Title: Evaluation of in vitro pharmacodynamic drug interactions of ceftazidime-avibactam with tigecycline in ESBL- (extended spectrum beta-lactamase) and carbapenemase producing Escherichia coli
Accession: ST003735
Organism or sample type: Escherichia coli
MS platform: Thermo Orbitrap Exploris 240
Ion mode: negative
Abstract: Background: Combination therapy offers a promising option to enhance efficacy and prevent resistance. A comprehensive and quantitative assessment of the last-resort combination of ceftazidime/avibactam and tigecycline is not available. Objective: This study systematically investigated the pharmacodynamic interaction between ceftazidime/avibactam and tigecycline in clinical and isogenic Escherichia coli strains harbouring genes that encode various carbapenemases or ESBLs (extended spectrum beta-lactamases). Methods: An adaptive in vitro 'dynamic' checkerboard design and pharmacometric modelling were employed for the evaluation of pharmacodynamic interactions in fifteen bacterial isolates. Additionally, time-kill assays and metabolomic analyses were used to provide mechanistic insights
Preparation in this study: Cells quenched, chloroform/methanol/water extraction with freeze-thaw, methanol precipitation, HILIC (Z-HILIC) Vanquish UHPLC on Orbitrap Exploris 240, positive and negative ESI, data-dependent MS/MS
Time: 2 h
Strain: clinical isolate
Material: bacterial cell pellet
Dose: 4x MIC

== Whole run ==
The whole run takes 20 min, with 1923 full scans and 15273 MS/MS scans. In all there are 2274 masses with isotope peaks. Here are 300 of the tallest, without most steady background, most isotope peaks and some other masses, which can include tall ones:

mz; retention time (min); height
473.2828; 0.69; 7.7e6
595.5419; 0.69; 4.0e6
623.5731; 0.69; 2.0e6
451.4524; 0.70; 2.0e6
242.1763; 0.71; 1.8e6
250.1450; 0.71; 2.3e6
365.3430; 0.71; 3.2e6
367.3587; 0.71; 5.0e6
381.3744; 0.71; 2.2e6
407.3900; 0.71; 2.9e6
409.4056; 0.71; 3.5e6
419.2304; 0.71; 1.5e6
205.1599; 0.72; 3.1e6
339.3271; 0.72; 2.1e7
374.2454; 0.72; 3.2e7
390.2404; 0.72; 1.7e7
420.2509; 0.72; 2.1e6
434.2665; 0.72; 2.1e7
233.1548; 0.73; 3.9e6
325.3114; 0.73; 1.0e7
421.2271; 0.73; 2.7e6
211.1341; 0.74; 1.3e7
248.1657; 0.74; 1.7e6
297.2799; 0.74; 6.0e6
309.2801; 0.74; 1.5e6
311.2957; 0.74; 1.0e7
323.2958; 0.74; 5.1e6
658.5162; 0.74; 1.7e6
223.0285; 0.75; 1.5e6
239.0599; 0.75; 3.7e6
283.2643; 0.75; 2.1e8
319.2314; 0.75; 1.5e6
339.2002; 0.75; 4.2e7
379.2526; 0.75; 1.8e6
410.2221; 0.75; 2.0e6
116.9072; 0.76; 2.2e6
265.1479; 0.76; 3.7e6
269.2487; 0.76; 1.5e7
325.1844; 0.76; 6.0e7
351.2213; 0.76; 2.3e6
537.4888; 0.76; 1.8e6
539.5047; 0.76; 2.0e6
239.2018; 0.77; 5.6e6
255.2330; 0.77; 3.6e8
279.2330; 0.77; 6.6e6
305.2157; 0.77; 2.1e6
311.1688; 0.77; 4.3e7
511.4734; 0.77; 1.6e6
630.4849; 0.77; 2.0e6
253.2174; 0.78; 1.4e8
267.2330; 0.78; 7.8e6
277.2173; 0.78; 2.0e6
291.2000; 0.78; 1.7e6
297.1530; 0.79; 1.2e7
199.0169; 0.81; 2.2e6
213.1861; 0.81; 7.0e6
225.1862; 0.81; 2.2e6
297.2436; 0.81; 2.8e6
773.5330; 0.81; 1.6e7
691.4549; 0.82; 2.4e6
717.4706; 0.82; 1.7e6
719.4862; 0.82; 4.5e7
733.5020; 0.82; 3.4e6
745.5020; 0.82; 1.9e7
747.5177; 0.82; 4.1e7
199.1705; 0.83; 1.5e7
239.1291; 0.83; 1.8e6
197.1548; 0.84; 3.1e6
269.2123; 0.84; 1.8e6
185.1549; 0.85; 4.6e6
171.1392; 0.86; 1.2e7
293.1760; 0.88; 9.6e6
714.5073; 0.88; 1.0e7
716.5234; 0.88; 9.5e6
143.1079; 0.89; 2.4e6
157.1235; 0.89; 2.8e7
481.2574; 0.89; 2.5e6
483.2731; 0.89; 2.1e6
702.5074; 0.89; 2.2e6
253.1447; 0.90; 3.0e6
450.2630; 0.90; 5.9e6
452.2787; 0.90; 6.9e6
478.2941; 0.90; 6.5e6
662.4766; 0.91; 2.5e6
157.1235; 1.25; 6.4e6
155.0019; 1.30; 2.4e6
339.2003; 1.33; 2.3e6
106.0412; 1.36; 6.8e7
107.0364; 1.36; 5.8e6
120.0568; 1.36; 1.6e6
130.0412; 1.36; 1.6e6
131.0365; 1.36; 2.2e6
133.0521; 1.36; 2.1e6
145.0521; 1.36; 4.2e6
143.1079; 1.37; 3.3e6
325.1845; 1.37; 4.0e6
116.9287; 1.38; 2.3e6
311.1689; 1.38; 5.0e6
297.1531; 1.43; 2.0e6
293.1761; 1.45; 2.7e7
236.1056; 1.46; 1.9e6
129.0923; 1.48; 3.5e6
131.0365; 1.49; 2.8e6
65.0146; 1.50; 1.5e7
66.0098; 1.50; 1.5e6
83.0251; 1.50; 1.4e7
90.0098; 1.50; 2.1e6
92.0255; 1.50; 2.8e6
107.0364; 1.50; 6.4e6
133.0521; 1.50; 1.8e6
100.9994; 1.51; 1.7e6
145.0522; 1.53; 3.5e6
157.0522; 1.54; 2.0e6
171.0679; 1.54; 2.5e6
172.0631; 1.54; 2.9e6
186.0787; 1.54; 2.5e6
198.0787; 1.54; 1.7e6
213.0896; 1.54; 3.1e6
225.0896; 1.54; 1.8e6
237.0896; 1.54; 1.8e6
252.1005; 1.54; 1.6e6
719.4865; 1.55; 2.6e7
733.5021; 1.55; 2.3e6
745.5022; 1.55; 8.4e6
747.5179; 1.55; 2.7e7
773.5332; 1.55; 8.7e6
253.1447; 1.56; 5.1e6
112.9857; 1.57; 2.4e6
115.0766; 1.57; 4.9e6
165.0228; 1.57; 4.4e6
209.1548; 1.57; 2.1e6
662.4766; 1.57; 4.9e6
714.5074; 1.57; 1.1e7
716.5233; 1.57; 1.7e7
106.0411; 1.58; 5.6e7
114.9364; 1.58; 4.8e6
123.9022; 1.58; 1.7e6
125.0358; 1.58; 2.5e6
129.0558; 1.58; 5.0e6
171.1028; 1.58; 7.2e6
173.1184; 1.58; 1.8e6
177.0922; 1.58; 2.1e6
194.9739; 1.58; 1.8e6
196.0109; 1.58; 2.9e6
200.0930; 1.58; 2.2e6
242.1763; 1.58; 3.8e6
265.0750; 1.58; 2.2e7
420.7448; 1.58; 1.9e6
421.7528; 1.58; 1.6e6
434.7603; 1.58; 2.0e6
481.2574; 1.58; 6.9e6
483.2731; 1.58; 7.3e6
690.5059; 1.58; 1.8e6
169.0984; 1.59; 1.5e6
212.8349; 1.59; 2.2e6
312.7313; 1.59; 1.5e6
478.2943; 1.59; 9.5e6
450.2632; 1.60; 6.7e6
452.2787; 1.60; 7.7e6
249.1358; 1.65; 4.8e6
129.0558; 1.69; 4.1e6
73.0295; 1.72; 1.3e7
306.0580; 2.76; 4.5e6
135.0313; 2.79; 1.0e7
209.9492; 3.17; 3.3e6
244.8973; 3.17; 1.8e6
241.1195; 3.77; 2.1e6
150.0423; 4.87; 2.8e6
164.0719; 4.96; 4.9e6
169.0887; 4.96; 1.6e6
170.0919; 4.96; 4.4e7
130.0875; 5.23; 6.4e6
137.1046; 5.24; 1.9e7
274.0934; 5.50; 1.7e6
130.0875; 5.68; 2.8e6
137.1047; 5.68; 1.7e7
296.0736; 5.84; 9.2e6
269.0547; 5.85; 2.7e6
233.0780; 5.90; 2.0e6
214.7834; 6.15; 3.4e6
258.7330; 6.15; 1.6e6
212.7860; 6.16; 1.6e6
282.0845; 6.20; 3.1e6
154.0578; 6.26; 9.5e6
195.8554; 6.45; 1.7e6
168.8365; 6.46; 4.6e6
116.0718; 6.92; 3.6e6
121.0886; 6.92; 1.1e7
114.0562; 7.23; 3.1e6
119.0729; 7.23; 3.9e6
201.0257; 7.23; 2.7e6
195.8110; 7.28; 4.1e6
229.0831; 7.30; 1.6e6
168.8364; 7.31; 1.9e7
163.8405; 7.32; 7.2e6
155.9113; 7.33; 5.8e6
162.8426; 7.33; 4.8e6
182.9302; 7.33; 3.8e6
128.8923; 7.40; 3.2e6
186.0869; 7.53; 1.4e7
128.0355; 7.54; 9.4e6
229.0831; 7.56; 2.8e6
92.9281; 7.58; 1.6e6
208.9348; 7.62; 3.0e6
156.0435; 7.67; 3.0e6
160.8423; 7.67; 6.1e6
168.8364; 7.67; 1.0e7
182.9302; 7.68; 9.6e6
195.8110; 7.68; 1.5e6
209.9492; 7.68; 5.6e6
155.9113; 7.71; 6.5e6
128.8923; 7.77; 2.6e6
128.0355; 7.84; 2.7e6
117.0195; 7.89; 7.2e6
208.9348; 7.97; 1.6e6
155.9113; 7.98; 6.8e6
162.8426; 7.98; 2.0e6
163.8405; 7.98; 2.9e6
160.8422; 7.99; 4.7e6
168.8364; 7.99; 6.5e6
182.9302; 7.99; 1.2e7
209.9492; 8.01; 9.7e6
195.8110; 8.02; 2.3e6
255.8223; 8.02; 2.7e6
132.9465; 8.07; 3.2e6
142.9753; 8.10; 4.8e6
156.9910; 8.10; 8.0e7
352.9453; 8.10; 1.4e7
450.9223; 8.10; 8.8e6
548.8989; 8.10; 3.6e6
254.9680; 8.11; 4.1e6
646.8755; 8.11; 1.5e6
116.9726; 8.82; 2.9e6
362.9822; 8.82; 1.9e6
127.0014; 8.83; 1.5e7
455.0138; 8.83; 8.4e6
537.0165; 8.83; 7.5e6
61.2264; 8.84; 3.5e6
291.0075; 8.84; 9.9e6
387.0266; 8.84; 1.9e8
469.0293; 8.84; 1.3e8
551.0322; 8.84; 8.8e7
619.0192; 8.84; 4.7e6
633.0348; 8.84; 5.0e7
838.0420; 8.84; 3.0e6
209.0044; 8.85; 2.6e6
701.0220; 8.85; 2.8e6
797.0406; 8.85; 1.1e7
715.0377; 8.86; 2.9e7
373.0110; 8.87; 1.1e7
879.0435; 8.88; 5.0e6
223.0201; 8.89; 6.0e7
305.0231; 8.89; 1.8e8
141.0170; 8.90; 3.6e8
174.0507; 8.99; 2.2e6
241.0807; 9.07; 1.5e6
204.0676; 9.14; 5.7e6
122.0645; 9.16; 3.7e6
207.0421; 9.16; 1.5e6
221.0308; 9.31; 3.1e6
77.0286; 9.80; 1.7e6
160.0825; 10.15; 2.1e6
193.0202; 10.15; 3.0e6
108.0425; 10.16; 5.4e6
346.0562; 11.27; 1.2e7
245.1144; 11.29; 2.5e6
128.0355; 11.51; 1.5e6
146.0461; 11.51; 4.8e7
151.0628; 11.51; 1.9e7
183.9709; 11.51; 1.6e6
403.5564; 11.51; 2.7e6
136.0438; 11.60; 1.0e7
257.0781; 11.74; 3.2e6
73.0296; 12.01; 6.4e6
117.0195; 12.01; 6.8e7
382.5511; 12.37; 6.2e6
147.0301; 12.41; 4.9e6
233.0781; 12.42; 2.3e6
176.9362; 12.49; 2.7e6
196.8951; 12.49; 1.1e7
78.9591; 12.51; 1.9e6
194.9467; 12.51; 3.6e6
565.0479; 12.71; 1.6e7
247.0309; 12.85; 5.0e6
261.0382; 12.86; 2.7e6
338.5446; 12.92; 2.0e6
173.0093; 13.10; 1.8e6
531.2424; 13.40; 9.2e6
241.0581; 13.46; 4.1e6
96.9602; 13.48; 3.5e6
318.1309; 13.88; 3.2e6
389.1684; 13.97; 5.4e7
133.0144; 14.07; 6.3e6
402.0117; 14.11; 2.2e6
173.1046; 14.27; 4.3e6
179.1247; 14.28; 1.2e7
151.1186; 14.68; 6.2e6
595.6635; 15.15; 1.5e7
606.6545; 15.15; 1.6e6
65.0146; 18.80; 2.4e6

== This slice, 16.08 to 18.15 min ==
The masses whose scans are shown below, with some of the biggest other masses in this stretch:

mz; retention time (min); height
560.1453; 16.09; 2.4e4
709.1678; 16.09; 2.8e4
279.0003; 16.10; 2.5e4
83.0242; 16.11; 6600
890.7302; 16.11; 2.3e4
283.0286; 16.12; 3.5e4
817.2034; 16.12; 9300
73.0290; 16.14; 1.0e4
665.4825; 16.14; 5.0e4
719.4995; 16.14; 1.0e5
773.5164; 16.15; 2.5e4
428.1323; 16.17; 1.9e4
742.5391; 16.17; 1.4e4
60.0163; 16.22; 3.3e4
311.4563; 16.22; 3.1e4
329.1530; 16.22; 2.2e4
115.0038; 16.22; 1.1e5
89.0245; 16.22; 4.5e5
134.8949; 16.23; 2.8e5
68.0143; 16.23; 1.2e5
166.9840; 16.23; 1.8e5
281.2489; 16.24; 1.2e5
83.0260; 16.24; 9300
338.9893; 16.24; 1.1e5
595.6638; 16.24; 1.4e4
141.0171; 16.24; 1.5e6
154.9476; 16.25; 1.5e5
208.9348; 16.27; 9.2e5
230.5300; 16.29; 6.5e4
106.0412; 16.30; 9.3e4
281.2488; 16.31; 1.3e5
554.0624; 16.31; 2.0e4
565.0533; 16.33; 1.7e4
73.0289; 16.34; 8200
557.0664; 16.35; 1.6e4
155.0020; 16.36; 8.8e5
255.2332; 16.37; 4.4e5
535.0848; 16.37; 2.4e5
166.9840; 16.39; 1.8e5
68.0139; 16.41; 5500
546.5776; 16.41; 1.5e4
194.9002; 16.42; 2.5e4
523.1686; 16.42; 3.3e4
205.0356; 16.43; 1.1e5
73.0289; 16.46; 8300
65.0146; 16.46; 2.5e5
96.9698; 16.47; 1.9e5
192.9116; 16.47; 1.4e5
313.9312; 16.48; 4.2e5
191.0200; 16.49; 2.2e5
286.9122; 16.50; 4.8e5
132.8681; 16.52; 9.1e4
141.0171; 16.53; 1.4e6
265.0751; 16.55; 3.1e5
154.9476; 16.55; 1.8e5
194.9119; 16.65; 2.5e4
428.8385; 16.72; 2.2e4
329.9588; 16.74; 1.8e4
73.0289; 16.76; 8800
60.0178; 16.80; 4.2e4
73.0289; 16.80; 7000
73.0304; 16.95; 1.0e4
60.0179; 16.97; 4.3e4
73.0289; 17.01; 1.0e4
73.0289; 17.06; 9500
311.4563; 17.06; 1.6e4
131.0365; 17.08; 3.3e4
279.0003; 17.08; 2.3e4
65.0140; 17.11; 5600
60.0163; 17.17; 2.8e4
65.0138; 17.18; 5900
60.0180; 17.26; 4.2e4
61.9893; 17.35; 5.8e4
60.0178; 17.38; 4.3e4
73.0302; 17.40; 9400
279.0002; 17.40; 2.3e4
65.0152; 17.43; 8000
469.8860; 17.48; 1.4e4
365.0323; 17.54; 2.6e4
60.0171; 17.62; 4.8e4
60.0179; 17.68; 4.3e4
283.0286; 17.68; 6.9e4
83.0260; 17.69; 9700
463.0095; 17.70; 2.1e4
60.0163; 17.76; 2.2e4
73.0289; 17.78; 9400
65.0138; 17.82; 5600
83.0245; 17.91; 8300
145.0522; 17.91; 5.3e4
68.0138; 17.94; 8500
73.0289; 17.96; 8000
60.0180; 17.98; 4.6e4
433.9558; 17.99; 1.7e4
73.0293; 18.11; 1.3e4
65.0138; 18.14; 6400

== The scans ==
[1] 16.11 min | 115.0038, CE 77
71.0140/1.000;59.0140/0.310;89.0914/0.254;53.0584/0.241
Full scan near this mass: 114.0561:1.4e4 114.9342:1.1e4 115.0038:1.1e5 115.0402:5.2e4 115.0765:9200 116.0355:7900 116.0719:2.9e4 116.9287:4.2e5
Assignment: Assigned ions: 71.0140 C3H3O2-, 59.0140 C2H3O2-. Likely formula C4H4O4 ([M-H]-, ion C4H3O4-). Confidence 0.94.
Candidates for C4H4O4 [M-H]-, with the chance of each:
  Fumaric acid, O=C(O)C=CC(=O)O 0.36
  2-methyl-3-oxooxirane-2-carboxylic acid, CC1(C(=O)O)OC1=O 0.14
  not listed 0.50

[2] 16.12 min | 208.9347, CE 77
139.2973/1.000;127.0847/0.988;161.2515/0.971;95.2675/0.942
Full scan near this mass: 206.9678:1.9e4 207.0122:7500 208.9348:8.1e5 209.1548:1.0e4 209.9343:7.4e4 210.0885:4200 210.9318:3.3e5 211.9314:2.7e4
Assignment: Tentative composition C5H3Cl2N2OS-. A better scan would help confirm this. Much of the strong signal is not assigned to this ion.

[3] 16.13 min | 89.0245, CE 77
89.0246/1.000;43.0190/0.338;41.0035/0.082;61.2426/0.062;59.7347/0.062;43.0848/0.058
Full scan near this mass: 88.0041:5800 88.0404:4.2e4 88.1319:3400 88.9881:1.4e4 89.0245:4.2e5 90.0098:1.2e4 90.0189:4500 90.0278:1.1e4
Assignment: Precursor loses CH2O2 to 43.0190. Peaks explained: 43.0190 C2H3O-, 41.0035 C2HO-. The ion is C3H5O3-. Confidence 1.00.

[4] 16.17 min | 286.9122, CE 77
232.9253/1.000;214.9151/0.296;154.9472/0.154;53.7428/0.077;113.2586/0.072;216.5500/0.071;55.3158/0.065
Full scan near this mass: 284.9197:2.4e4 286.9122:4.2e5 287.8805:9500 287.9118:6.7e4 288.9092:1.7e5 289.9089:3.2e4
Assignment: Likely inorganic or metal-containing ion. A better scan would help confirm this. Confidence 0.78.

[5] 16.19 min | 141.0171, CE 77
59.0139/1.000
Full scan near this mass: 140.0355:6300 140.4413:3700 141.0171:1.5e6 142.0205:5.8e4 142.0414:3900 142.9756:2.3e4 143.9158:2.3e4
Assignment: Tentative composition C4H6NaO4-. Another ion of the same compound would help confirm this. Confidence 0.84.

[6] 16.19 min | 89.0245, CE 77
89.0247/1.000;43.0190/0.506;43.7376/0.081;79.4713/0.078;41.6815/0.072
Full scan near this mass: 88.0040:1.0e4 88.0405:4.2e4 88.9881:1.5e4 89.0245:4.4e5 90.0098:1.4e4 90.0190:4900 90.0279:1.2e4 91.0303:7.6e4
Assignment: Precursor loses CH2O2 to 43.0190. The ion is C3H5O3-. A better scan would help confirm this. Confidence 0.98.

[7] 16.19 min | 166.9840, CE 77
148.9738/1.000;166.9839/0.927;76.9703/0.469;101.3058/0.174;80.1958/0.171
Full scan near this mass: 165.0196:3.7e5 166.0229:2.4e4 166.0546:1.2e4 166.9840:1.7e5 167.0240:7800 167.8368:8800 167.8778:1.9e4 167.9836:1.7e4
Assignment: Likely inorganic or metal-containing ion. Confidence 0.80.

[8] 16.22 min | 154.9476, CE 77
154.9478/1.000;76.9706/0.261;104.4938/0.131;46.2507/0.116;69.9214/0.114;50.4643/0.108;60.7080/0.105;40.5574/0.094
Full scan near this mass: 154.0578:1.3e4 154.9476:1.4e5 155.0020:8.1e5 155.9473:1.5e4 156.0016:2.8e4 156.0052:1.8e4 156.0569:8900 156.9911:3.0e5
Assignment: Tentative composition C2H3O4S2-. A better scan would help confirm this. The spectrum may be mixed.

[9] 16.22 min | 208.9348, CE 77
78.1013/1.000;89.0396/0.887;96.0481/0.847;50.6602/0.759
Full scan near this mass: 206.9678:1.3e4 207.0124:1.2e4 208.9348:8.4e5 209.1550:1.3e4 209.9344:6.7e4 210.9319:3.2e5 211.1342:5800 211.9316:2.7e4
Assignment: Tentative composition C5H3Cl2N2OS-. A better scan would help confirm this. Much of the strong signal is not assigned to this ion.

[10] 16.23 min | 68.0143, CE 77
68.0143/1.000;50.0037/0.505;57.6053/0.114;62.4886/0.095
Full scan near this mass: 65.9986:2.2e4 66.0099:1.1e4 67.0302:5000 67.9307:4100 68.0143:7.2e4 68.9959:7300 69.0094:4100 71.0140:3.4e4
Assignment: Precursor loses H2O to 50.0037. Likely formula C3H3NO ([M-H]-, ion C3H2NO-). A better scan would help confirm this. Confidence 0.85.

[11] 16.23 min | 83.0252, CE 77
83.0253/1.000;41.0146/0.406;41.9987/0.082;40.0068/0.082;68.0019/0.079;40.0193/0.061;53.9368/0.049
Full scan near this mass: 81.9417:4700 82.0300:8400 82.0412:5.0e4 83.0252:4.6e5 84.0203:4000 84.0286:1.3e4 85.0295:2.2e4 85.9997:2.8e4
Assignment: Assigned ions: 41.9987 CNO-, 40.0193 C2H2N-. Likely formula C3H4N2O ([M-H]-, ion C3H3N2O-). Confidence 0.98.
Candidates for C3H4N2O [M-H]-, with the chance of each:
  N-cyanoacetamide, CC(=O)NC#N 0.31
  not listed 0.69

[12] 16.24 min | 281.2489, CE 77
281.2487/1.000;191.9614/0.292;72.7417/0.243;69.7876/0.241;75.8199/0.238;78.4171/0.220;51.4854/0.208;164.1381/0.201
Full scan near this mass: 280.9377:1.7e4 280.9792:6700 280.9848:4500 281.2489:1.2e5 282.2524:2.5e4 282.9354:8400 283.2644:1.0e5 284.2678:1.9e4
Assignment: The ion is C18H33O2-. A better scan would help confirm this. Much of the strong signal is not assigned to this ion.

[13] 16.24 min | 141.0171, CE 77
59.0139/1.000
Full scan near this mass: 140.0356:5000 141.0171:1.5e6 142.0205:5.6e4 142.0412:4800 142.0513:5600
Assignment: Tentative composition C4H6NaO4-. Another ion of the same compound would help confirm this. Confidence 0.82.

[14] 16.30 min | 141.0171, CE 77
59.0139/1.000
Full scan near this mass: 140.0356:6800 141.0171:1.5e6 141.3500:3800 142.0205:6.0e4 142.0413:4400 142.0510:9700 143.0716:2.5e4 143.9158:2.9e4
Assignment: Tentative composition C4H6NaO4-. Another ion of the same compound would help confirm this. Confidence 0.62.

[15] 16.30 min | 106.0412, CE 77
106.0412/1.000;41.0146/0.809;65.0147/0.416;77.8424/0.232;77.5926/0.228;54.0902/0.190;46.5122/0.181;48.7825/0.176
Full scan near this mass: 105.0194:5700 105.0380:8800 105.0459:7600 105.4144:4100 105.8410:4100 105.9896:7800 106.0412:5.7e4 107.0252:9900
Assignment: Likely formula C5H5N3 ([M-H]-, ion C5H4N3-). Confidence 0.89.
Candidates for C5H5N3 [M-H]-, with the chance of each:
  5-ethynyl-1H-imidazol-2-amine, C#Cc1cnc(N)[nH]1 0.10
  CC(CC#N)=NC#N (in silico) 0.04
  not listed 0.86

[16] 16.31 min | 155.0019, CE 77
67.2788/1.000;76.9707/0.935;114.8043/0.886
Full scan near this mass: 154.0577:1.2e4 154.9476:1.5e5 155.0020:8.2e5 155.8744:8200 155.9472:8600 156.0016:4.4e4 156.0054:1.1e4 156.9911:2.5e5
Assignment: Tentative composition C3H7O5S-. A better scan would help confirm this.

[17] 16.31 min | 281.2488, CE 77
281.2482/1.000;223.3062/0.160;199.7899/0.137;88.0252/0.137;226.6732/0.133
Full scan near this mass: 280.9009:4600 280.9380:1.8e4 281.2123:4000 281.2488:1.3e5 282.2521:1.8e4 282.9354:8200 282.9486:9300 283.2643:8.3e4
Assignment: The ion is C18H33O2-. A better scan would help confirm this.

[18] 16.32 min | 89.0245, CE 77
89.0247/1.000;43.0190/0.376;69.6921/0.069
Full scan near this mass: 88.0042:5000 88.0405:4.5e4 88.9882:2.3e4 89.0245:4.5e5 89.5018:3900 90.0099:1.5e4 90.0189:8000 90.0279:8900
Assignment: Precursor loses CH2O2 to 43.0190. The ion is C3H5O3-. A better scan would help confirm this. Confidence 0.98.

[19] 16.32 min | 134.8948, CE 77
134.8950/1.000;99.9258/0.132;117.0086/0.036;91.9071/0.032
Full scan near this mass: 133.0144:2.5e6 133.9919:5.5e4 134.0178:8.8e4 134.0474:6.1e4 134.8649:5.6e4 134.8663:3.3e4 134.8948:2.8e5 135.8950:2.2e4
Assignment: Likely inorganic or metal-containing ion. A better scan would help confirm this. Confidence 0.78.

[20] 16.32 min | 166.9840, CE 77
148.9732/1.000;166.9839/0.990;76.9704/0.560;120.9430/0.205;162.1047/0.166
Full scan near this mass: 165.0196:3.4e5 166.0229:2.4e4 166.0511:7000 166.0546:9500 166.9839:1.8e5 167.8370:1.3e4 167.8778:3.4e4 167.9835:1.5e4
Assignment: Likely inorganic or metal-containing ion. Confidence 0.80.

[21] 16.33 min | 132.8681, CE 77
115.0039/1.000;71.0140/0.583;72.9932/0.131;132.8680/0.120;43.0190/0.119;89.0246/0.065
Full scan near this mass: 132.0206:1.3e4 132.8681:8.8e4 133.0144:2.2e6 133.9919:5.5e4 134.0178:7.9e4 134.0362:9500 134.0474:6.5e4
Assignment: No annotation. The spectrum may be mixed.

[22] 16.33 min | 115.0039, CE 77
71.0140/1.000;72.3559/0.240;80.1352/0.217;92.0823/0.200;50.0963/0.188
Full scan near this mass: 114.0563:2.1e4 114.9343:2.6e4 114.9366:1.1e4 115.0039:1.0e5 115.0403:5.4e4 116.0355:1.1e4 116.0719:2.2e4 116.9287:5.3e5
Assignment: Precursor loses CO2 to 71.0140. The ion is C4H3O4-. A better scan would help confirm this. Confidence 0.98.

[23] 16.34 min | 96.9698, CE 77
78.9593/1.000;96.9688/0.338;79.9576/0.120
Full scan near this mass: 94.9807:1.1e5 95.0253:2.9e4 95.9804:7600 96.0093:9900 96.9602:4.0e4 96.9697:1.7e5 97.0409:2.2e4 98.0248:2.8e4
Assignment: Precursor loses H2O to 78.9593. Tentative composition CH2ClO3-. A better scan would help confirm this. Confidence 0.89.
Candidates for CH3ClO3 [M-H]-, with the chance of each:
  chloromethanetriol, OC(O)(O)Cl 0.30
  not listed 0.70

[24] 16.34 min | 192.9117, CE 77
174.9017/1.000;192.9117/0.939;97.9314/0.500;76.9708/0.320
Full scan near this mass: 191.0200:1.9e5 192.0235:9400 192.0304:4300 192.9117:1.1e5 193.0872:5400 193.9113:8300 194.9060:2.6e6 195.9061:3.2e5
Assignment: Likely inorganic or metal-containing ion. A better scan would help confirm this. Confidence 0.78.

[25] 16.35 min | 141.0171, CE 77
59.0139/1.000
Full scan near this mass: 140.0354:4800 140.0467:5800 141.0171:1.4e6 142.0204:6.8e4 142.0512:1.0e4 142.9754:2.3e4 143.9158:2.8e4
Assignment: The ion is C4H6NaO4-. Another ion of the same compound would help confirm this. Confidence 0.91.

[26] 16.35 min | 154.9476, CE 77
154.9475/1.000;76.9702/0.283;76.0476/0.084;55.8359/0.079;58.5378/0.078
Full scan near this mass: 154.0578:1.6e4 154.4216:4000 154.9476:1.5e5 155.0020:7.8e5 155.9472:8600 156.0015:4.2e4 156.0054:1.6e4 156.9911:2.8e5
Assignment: The ion is C2H3O4S2-. A better scan would help confirm this. Confidence 0.92. The spectrum may be mixed.

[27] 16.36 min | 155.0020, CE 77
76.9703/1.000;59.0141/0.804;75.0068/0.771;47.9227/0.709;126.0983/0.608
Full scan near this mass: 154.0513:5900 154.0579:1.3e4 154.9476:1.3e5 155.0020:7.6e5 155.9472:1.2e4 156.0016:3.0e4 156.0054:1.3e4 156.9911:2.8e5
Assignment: Tentative composition C3H7O5S-.

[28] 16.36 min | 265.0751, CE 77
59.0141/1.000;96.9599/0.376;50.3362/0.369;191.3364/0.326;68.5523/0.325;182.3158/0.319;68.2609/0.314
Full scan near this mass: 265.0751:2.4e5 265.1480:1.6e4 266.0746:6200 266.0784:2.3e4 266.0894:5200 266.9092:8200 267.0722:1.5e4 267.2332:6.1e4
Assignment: Tentative composition C10H17O6S-. A better scan would help confirm this.

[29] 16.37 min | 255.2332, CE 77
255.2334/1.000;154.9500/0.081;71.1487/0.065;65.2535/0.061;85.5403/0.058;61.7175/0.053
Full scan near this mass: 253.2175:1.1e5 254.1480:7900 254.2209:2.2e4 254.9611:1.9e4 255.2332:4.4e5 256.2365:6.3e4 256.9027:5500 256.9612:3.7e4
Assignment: The ion is C16H31O2-. A better scan would help confirm this.

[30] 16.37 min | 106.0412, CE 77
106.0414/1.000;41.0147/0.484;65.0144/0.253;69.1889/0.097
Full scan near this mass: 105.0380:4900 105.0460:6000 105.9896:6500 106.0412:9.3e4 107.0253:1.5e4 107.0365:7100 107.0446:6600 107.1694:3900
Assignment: Likely formula C5H5N3 ([M-H]-, ion C5H4N3-). Confidence 0.89.
Candidates for C5H5N3 [M-H]-, with the chance of each:
  5-ethynyl-1H-imidazol-2-amine, C#Cc1cnc(N)[nH]1 0.10
  CC(CC#N)=NC#N (in silico) 0.04
  not listed 0.86

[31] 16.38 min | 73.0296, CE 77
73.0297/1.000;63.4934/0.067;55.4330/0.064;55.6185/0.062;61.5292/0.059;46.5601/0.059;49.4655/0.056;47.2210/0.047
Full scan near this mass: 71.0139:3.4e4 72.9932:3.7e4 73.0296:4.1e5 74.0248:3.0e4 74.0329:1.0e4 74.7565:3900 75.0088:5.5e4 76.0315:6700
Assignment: Tentative composition C3H5O2-. A better scan would help confirm this.

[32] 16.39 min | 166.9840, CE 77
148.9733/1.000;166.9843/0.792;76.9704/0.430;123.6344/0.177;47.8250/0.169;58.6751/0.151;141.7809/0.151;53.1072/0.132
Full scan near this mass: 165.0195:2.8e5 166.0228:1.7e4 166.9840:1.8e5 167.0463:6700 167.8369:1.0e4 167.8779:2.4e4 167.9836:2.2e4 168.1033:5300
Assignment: Likely inorganic or metal-containing ion. Confidence 0.80.

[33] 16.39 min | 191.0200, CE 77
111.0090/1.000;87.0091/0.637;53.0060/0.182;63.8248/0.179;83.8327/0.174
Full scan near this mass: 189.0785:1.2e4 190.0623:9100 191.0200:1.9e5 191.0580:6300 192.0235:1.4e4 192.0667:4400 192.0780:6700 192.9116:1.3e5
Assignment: Fragment formulas: 111.0090 C5H3O3-, 87.0091 C3H3O3-. [M-H]- of C6H8O7; a weak lead is Citric acid, O=C(O)CC(O)(CC(=O)O)C(=O)O or something close to it. Confidence 0.52.
Candidates for C6H8O7 [M-H]-, with the chance of each:
  Citric acid, O=C(O)CC(O)(CC(=O)O)C(=O)O 0.36
  Glucaro-1,4-lactone, O=C1OC(C(O)C(=O)O)C(O)C1O 0.12
  not listed 0.52

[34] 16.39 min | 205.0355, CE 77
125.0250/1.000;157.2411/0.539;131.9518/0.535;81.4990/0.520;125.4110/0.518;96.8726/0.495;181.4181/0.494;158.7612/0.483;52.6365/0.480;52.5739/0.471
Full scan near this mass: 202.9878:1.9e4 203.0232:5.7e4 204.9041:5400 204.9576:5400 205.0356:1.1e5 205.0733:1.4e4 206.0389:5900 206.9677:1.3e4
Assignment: Likely formula C7H10O7 ([M-H]-, ion C7H9O7-). Much of the strong signal is not assigned to this ion.

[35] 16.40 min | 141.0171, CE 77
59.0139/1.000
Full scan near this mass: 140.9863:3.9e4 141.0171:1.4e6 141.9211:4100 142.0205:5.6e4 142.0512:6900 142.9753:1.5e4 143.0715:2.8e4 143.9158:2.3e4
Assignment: Tentative composition C4H6NaO4-. Another ion of the same compound would help confirm this. Confidence 0.85.

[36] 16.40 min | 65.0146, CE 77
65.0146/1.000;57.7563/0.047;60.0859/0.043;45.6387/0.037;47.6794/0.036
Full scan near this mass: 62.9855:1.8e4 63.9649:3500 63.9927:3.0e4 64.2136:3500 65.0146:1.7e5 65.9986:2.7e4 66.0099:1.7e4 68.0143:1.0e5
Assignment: The ion is C3HN2-. A better scan would help confirm this.

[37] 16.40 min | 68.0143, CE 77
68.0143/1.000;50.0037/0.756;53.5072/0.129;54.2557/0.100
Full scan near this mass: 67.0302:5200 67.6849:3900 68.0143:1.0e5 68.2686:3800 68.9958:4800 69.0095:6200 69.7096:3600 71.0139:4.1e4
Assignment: Precursor loses H2O to 50.0037. Likely formula C3H3NO ([M-H]-, ion C3H2NO-). A better scan would help confirm this. Confidence 0.82.

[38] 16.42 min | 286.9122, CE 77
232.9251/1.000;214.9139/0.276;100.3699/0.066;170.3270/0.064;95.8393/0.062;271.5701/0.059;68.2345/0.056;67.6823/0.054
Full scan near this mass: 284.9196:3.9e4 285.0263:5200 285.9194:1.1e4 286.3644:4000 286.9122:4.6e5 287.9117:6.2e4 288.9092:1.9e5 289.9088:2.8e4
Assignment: Likely inorganic or metal-containing ion. A better scan would help confirm this. Confidence 0.78.

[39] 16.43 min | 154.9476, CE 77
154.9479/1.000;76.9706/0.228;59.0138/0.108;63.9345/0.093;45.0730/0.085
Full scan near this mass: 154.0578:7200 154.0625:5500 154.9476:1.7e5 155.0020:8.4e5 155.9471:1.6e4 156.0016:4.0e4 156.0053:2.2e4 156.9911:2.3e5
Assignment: Tentative composition C2H3O4S2-. A better scan would help confirm this. Confidence 0.82. The spectrum may be mixed.

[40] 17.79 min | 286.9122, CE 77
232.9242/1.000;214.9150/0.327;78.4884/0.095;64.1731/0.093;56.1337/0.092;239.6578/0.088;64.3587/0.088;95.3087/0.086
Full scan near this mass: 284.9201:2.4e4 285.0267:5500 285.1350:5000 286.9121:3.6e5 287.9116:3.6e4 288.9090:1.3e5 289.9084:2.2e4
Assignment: Likely inorganic or metal-containing ion. A better scan would help confirm this. Confidence 0.78.

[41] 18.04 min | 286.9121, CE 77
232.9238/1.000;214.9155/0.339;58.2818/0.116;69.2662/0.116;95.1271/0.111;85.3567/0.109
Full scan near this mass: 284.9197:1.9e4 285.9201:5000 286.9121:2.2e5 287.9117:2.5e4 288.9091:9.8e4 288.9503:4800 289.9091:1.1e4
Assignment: Likely inorganic or metal-containing ion. A better scan would help confirm this. Confidence 0.78.

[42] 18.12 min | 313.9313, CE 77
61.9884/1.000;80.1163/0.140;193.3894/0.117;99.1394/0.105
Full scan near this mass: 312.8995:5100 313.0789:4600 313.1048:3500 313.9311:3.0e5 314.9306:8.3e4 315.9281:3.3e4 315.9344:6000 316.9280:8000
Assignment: Likely inorganic or metal-containing ion. A better scan would help confirm this. Confidence 0.78.

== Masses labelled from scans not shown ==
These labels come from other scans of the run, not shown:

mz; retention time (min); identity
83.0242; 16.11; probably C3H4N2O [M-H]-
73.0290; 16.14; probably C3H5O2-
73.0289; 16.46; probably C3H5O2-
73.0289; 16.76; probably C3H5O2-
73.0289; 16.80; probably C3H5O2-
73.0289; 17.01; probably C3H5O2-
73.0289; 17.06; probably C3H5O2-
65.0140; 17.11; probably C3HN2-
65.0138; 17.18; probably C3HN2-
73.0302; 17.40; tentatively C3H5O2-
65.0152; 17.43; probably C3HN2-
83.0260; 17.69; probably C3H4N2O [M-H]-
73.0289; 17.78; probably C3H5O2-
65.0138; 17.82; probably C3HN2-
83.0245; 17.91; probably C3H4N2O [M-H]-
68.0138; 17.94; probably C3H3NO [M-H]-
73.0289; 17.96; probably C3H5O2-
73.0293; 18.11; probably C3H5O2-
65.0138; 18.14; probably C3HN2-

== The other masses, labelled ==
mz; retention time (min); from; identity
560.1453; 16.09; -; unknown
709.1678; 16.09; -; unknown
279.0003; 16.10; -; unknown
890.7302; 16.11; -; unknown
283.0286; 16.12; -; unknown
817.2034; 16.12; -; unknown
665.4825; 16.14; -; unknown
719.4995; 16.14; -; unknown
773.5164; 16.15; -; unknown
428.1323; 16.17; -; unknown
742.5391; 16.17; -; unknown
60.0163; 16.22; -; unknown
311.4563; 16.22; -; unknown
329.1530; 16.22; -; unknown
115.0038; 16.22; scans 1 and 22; probably C4H4O4 [M-H]-
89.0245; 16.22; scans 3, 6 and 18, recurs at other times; C3H5O3- (perhaps background, or a peak's tail)
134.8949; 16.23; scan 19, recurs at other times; probably an inorganic or metal-containing ion (perhaps background, or a peak's tail)
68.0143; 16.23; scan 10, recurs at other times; probably C3H3NO [M-H]- (perhaps background, or a peak's tail)
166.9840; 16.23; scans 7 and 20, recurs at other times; probably an inorganic or metal-containing ion (perhaps background, or a peak's tail)
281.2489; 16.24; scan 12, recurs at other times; probably C18H33O2- (the spectrum may be mixed) (perhaps background, or a peak's tail)
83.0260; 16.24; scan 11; probably C3H4N2O [M-H]-
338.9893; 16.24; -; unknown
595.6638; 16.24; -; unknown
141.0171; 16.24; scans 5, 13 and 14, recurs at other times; tentatively C4H6NaO4- (perhaps background, or a peak's tail)
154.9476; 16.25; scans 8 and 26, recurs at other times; tentatively C2H3O4S2- (the spectrum may be mixed) (perhaps background, or a peak's tail)
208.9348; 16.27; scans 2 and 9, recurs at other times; tentatively C5H3Cl2N2OS- (the spectrum may be mixed) (perhaps background, or a peak's tail)
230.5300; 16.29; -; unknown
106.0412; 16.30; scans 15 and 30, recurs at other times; probably C5H5N3 [M-H]- (perhaps background, or a peak's tail)
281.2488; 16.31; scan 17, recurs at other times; probably C18H33O2- (perhaps background, or a peak's tail)
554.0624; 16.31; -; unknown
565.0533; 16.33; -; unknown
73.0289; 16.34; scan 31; tentatively C3H5O2-
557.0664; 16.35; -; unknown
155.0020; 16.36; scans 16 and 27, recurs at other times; tentatively C3H7O5S- (perhaps background, or a peak's tail)
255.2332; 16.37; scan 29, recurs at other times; probably C16H31O2- (perhaps background, or a peak's tail)
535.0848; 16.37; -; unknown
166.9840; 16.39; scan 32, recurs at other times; probably an inorganic or metal-containing ion (perhaps background, or a peak's tail)
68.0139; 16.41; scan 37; probably C3H3NO [M-H]-
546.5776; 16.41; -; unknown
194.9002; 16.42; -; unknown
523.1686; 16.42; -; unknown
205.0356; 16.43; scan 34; probably C7H10O7 [M-H]- (the spectrum may be mixed)
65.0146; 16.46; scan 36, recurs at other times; probably C3HN2- (perhaps background, or a peak's tail)
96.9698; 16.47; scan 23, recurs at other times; tentatively CH2ClO3- (perhaps background, or a peak's tail)
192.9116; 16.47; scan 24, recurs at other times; probably an inorganic or metal-containing ion (perhaps background, or a peak's tail)
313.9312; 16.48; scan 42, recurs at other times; probably an inorganic or metal-containing ion (perhaps background, or a peak's tail)
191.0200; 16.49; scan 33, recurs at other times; tentatively Citric acid or an isomer, C6H8O7 [M-H]- (perhaps background, or a peak's tail)
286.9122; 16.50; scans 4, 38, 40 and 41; probably an inorganic or metal-containing ion
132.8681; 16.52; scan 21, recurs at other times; unknown (perhaps background, or a peak's tail)
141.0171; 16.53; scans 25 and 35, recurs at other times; probably C4H6NaO4- (perhaps background, or a peak's tail)
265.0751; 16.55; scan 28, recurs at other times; tentatively C10H17O6S- (perhaps background, or a peak's tail)
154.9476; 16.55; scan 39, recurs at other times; tentatively C2H3O4S2- (the spectrum may be mixed) (perhaps background, or a peak's tail)
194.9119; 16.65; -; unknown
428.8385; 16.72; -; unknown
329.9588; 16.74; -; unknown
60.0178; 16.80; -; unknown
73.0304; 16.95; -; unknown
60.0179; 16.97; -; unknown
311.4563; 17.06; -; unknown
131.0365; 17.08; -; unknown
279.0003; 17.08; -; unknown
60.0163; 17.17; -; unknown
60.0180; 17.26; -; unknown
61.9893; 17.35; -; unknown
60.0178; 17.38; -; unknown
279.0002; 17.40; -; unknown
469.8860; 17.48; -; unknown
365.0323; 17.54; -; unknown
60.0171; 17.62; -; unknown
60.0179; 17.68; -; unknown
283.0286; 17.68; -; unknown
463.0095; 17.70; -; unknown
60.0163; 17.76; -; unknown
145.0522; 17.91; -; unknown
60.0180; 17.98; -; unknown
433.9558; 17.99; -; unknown